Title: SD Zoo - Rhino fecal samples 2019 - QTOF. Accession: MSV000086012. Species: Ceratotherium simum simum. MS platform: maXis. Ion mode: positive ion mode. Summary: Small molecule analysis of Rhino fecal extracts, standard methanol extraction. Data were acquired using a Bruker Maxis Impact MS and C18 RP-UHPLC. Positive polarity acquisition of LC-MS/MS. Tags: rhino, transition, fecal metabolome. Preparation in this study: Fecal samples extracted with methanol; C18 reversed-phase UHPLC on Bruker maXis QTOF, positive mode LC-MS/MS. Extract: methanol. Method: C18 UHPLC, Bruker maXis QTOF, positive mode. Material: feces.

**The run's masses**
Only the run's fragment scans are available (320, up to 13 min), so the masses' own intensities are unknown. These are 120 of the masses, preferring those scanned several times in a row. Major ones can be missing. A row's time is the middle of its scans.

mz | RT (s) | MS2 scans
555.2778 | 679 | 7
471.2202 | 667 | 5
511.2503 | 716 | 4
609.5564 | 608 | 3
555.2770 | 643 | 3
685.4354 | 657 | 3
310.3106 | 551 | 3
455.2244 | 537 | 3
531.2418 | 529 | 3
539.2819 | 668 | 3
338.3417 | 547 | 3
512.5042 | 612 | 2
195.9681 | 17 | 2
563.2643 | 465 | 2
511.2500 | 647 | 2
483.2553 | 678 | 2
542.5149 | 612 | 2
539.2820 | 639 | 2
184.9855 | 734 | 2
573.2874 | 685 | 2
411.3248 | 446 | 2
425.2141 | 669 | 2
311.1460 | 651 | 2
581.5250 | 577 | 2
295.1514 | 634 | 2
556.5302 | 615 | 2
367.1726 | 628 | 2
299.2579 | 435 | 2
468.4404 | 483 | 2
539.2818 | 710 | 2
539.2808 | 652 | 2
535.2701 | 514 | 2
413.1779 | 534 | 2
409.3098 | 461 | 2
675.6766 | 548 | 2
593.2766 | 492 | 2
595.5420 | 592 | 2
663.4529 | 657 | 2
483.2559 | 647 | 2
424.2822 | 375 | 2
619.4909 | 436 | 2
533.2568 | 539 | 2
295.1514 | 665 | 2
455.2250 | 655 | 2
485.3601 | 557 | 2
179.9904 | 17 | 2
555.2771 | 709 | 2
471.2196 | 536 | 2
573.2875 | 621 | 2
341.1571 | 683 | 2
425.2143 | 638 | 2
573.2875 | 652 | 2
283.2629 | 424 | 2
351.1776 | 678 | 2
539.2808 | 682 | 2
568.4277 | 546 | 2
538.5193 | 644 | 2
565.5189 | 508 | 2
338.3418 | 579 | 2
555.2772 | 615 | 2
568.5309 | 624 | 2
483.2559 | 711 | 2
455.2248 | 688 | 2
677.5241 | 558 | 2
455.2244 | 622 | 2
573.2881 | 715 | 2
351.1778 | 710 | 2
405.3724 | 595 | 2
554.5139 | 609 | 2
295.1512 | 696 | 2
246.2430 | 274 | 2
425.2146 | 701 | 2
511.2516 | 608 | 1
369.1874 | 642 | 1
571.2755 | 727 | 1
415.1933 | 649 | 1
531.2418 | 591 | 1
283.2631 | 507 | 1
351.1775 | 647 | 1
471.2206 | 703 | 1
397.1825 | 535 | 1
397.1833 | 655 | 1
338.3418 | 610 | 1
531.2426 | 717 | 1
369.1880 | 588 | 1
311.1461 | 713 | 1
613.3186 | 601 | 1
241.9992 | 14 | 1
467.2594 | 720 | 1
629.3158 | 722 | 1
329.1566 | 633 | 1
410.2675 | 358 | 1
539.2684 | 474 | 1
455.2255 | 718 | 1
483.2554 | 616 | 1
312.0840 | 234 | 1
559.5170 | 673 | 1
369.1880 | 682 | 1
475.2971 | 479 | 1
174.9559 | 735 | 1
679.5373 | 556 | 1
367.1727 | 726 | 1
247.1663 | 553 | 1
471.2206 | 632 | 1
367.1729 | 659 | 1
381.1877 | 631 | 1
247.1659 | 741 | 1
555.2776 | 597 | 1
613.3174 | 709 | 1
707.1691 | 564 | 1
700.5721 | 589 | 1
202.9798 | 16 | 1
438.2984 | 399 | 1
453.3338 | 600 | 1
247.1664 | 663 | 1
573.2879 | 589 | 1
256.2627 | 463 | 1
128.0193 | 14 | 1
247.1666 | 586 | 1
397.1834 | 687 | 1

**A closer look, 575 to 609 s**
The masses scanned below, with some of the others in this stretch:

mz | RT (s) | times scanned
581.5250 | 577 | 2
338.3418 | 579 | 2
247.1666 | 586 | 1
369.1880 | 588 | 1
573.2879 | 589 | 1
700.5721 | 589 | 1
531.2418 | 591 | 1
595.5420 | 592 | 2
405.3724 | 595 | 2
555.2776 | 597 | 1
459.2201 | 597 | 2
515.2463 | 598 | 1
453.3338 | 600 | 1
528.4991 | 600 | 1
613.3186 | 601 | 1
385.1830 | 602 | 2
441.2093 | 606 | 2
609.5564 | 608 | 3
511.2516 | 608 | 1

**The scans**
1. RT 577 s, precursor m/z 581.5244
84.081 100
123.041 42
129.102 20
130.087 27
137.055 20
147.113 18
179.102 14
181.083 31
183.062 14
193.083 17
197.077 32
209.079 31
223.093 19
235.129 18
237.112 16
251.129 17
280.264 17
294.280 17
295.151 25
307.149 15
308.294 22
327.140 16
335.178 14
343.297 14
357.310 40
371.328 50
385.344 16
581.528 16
C35H69N2O4+; most likely C35H68N2O4 as [M+H]+. No structure assigned. Class: Carboxylic acids and derivatives.
Assigned peaks:
84.081 = C5H10N+
129.102 = C6H13N2O+
130.087 = C6H12NO2+
147.113 = C6H15N2O2+
280.264 = C18H34NO+
294.280 = C19H36NO+
308.294 = C20H38NO+
343.297 = C19H39N2O3+
357.310 = C20H41N2O3+
371.328 = C21H43N2O3+
385.344 = C22H45N2O3+
581.528 = precursor
Structure candidates for C35H68N2O4 [M+H]+, most likely first:
CCCCCCCCCCCCCCC(=O)NCCCCC(NC(=O)CCCCCCCCCCCCC)C(=O)O (in silico) (0.08)
CCCCCCCCCCCCCCC(=O)NC(CCCCNC(=O)CCCCCCCCCCCCC)C(=O)O (in silico) (0.07)
not listed (0.85)

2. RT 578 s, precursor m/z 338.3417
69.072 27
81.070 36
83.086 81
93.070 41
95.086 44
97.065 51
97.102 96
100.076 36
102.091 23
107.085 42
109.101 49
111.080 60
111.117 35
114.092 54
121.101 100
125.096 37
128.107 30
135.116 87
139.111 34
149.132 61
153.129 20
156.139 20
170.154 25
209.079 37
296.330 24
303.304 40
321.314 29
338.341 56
C22H44NO+; most likely C22H43NO as [M+H]+. No structure assigned. Class: Fatty Acyls.
Assigned peaks:
81.070 = C6H9+
83.086 = C6H11+
93.070 = C7H9+
95.086 = C7H11+
97.065 = C6H9O+
97.102 = C7H13+
100.076 = C5H10NO+
102.091 = C5H12NO+
107.085 = C8H11+
109.101 = C8H13+
111.080 = C7H11O+
111.117 = C8H15+
114.092 = C6H12NO+
121.101 = C9H13+
125.096 = C8H13O+
128.107 = C7H14NO+
135.116 = C10H15+
139.111 = C9H15O+
149.132 = C11H17+
153.129 = C10H17O+
156.139 = C9H18NO+
170.154 = C10H20NO+
296.330 = C20H42N+
303.304 = C22H39+
321.314 = C22H41O+
338.341 = precursor

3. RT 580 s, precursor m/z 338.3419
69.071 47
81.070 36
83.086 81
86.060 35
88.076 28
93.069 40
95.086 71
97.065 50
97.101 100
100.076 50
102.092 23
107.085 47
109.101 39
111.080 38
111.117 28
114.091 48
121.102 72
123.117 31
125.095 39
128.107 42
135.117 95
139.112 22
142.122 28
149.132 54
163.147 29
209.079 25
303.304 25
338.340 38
C22H44NO+; most likely C22H43NO as [M+H]+. No structure assigned. Class: Fatty Acyls.
Assigned peaks:
69.071 = C5H9+
81.070 = C6H9+
83.086 = C6H11+
86.060 = C4H8NO+
88.076 = C4H10NO+
93.069 = C7H9+
95.086 = C7H11+
97.065 = C6H9O+
97.101 = C7H13+
100.076 = C5H10NO+
102.092 = C5H12NO+
107.085 = C8H11+
109.101 = C8H13+
111.080 = C7H11O+
111.117 = C8H15+
114.091 = C6H12NO+
121.102 = C9H13+
123.117 = C9H15+
125.095 = C8H13O+
128.107 = C7H14NO+
135.117 = C10H15+
139.112 = C9H15O+
142.122 = C8H16NO+
149.132 = C11H17+
163.147 = C12H19+
303.304 = C22H39+
338.340 = precursor

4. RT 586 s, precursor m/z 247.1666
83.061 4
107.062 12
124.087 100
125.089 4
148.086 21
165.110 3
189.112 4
Ion formula probably C12H19N6+.
Assigned peaks:
124.087 = C6H10N3+
148.086 = C8H10N3+

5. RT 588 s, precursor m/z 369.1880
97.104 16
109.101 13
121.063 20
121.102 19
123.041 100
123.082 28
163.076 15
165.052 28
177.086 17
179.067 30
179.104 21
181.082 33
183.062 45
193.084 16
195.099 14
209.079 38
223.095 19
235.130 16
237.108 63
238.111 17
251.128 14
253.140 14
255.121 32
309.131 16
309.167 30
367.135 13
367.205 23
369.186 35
Ion formula probably C17H30NaO7+. This ion alone may not settle the call.
Assigned peaks:
109.101 = C8H13+
121.102 = C9H13+
123.082 = C8H11O+
309.131 = C14H22NaO6+
309.167 = C15H26NaO5+
369.186 = precursor

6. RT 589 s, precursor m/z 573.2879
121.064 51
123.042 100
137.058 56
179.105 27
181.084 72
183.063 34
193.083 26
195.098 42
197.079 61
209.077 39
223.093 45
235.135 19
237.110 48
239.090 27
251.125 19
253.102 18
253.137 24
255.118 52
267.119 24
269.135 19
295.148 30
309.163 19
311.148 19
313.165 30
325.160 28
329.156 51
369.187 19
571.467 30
Candidate ion formulas, none certain: C26H46NaO12+ 0.12. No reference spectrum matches.

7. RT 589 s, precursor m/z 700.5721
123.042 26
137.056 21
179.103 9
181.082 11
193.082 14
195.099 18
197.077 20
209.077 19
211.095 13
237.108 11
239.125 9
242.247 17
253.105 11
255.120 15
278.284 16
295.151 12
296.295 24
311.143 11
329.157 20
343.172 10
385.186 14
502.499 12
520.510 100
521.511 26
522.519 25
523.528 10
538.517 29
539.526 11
A weak lead: HexCer 34:1;O2, C40H77NO8, [M+H]+.
Assigned peaks:
242.247 = C15H32NO+
278.284 = C19H36N+
296.295 = C19H38NO+
329.157 = C16H25O7+
502.499 = C34H64NO+
520.510 = C34H66NO2+
523.528 = C38H67+
538.517 = C34H68NO3+

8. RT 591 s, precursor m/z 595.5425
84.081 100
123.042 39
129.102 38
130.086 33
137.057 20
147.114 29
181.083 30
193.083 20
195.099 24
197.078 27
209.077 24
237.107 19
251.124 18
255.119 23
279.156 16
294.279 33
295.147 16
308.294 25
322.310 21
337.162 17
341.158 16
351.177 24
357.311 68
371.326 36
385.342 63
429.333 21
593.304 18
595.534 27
Tentatively 6-(hexadecanoylamino)-2-(tetradecanoylamino)hexanoic acid, CCCCCCCCCCCCCCCC(=O)NCCCCC(NC(=O)CCCCCCCCCCCCC)C(=O)O or a related isomer (C36H70N2O4, [M+H]+).

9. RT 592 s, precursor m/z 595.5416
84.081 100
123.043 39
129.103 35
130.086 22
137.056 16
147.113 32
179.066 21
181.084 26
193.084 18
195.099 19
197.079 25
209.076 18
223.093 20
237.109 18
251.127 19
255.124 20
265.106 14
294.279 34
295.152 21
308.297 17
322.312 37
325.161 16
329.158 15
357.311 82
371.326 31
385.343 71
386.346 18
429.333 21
Tentatively 6-(hexadecanoylamino)-2-(tetradecanoylamino)hexanoic acid, CCCCCCCCCCCCCCCC(=O)NCCCCC(NC(=O)CCCCCCCCCCCCC)C(=O)O or a related isomer (C36H70N2O4, [M+H]+).
Assigned peaks:
84.081 = C5H10N+
129.103 = C6H13N2O+
130.086 = C6H12NO2+
147.113 = C6H15N2O2+
294.279 = C19H36NO+
308.297 = C20H38NO+
322.312 = C21H40NO+
357.311 = C20H41N2O3+
371.326 = C21H43N2O3+
385.343 = C22H45N2O3+
Structure candidates for C36H70N2O4 [M+H]+, most likely first:
6-(hexadecanoylamino)-2-(tetradecanoylamino)hexanoic acid, CCCCCCCCCCCCCCCC(=O)NCCCCC(NC(=O)CCCCCCCCCCCCC)C(=O)O (0.23)
2-(hexadecanoylamino)-6-(tetradecanoylamino)hexanoic acid, CCCCCCCCCCCCCCCC(=O)NC(CCCCNC(=O)CCCCCCCCCCCCC)C(=O)O (0.20)
not listed (0.57)

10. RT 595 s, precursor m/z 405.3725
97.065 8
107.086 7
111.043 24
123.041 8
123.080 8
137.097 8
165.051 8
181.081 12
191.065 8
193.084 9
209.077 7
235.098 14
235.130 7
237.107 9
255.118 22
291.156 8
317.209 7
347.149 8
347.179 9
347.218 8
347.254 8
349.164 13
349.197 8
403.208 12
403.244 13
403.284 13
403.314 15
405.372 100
Low-mass fragments fit 107.086 C8H11+. No confident formula. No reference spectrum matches.

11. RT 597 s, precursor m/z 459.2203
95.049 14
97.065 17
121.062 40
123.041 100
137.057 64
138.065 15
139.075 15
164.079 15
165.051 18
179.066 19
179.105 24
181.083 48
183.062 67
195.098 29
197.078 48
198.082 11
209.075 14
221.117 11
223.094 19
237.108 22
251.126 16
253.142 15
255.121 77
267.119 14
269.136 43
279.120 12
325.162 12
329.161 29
Ion formula probably C20H36NaO10+. This ion alone may not settle the call.
Assigned peaks:
95.049 = C6H7O+
97.065 = C6H9O+
139.075 = C8H11O2+
269.136 = C12H22NaO5+
279.120 = C13H20NaO5+
325.162 = C15H26NaO6+
329.161 = C16H25O7+

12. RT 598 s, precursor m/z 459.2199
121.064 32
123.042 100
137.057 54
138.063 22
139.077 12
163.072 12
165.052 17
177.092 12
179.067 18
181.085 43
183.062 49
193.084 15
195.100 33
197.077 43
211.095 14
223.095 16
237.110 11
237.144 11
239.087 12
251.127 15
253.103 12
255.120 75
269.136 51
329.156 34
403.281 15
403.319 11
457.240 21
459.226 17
Ion formula probably C20H36NaO10+. This ion alone may not settle the call.
Assigned peaks:
237.144 = C12H22NaO3+
253.103 = C11H18NaO5+
269.136 = C12H22NaO5+
329.156 = C14H26NaO7+
459.226 = precursor

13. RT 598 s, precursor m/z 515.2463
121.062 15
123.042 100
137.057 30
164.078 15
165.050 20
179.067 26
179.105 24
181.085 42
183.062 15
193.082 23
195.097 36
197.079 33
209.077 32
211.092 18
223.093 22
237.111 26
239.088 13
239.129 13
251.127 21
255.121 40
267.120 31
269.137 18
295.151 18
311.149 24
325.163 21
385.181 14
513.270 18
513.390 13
Ion formula probably C23H40NaO11+. A better scan would help confirm this.
Assigned peaks:
239.088 = C10H16NaO5+
239.129 = C13H19O4+
385.181 = C17H30NaO8+

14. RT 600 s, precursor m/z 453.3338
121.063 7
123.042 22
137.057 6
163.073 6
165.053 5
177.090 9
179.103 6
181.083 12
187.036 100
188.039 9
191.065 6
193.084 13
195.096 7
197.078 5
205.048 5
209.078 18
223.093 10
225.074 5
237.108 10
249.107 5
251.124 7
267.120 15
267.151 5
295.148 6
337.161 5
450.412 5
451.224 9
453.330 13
Ion formula probably C28H46NaO3+.
Assigned peaks:
187.036 = C9H8NaO3+
453.330 = precursor
Structure candidates for C28H46O3 [M+Na]+, most likely first:
Cc1cc(O)c(C=O)c2c1OC(C)(CCCC(C)CCCC(C)CCCC(C)C)CC2 (0.11)
CC(=CCC1=C(O)C(C)=C(C)C(=O)C1=O)CCCC(C)CCCC(C)CCCC(C)C (0.06)
Cc1c(O)cc2c(c1C)OC(C)(CCCC(C)CCCC(C)CCCC(C)C)CC2=O (0.05)
CC(=O)c1c(O)ccc2c1OC(C)(CCCC(C)CCCC(C)CCCC(C)C)CC2 (0.05)
Cc1c(O)cc2c(c1C=O)OC(C)(CCCC(C)CCCC(C)CCCC(C)C)CC2 (0.05)
not listed (0.68)

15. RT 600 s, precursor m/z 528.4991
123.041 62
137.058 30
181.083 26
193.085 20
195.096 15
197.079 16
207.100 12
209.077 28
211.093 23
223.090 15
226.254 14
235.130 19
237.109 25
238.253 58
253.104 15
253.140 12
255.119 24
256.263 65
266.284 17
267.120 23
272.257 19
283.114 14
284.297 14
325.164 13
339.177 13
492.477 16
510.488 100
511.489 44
Likely the lipid Cer 32:0;O3 (C32H65NO4, [M+H]+).

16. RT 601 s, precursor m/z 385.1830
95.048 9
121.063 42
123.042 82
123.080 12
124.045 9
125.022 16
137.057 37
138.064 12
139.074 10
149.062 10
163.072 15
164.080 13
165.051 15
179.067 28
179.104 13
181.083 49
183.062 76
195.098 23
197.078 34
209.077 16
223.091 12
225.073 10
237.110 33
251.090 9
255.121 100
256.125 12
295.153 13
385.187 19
Ion formula probably C17H30NaO8+.
Assigned peaks:
95.048 = C4H8NaO+
123.080 = C8H11O+
125.022 = C4H6NaO3+
139.074 = C6H12NaO2+
225.073 = C9H14NaO5+
251.090 = C11H16NaO5+
385.187 = precursor

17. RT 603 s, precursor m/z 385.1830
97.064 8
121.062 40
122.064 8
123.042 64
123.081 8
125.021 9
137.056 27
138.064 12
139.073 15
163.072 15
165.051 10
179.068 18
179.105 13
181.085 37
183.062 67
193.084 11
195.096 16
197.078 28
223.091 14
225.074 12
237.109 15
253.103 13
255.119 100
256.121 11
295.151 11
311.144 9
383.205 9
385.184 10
Ion formula probably C17H30NaO8+.
Assigned peaks:
97.064 = C6H9O+
123.081 = C8H11O+
125.021 = C4H6NaO3+
139.073 = C6H12NaO2+
225.074 = C9H14NaO5+
253.103 = C11H18NaO5+
385.184 = precursor

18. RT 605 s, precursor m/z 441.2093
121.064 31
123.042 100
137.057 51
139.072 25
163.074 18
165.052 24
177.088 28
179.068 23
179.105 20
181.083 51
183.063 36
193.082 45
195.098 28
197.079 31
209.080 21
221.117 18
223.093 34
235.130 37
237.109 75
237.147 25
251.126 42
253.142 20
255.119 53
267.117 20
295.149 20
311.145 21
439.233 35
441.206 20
C20H34NaO9+; most likely C20H34O9 as [M+Na]+. No structure assigned. A better scan would help confirm this.
Assigned peaks:
139.072 = C6H12NaO2+
221.117 = C13H17O3+
311.145 = C14H24NaO6+
441.206 = precursor

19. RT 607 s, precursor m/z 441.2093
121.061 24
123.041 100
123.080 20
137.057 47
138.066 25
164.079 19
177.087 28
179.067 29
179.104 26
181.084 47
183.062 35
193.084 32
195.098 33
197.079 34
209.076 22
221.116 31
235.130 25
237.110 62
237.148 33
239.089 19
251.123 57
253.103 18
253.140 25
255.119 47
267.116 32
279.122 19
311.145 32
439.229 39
C20H34NaO9+; most likely C20H34O9 as [M+Na]+. No structure assigned. A better scan would help confirm this.
Assigned peaks:
123.080 = C8H11O+
239.089 = C10H16NaO5+
279.122 = C13H20NaO5+
311.145 = C14H24NaO6+

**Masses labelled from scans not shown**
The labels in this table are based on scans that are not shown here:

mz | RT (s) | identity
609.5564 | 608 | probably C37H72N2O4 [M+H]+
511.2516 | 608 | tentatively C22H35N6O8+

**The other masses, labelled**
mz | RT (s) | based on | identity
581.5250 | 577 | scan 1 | probably C35H68N2O4 [M+H]+
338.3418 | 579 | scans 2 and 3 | probably C22H43NO [M+H]+
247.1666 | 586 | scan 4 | tentatively C12H19N6+
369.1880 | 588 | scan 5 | tentatively C17H30NaO7+
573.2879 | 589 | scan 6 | unlabelled
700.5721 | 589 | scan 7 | tentatively HexCer 34:1;O2, C40H77NO8 [M+H]+
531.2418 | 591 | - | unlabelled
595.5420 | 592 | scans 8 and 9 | tentatively 6-(hexadecanoylamino)-2-(tetradecanoylamino)hexanoic acid or an isomer, C36H70N2O4 [M+H]+
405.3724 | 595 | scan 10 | unlabelled
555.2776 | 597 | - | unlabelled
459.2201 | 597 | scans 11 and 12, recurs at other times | tentatively C20H36NaO10+ (perhaps background, or a peak's tail)
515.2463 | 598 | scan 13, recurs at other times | tentatively C23H40NaO11+ (perhaps background, or a peak's tail)
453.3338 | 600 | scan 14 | tentatively C28H46NaO3+
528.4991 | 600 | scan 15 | likely Cer 32:0;O3, C32H65NO4 [M+H]+
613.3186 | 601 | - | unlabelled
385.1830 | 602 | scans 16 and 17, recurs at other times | tentatively C17H30NaO8+ (perhaps background, or a peak's tail)
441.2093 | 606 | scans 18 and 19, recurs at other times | probably C20H34O9 [M+Na]+ (perhaps background, or a peak's tail)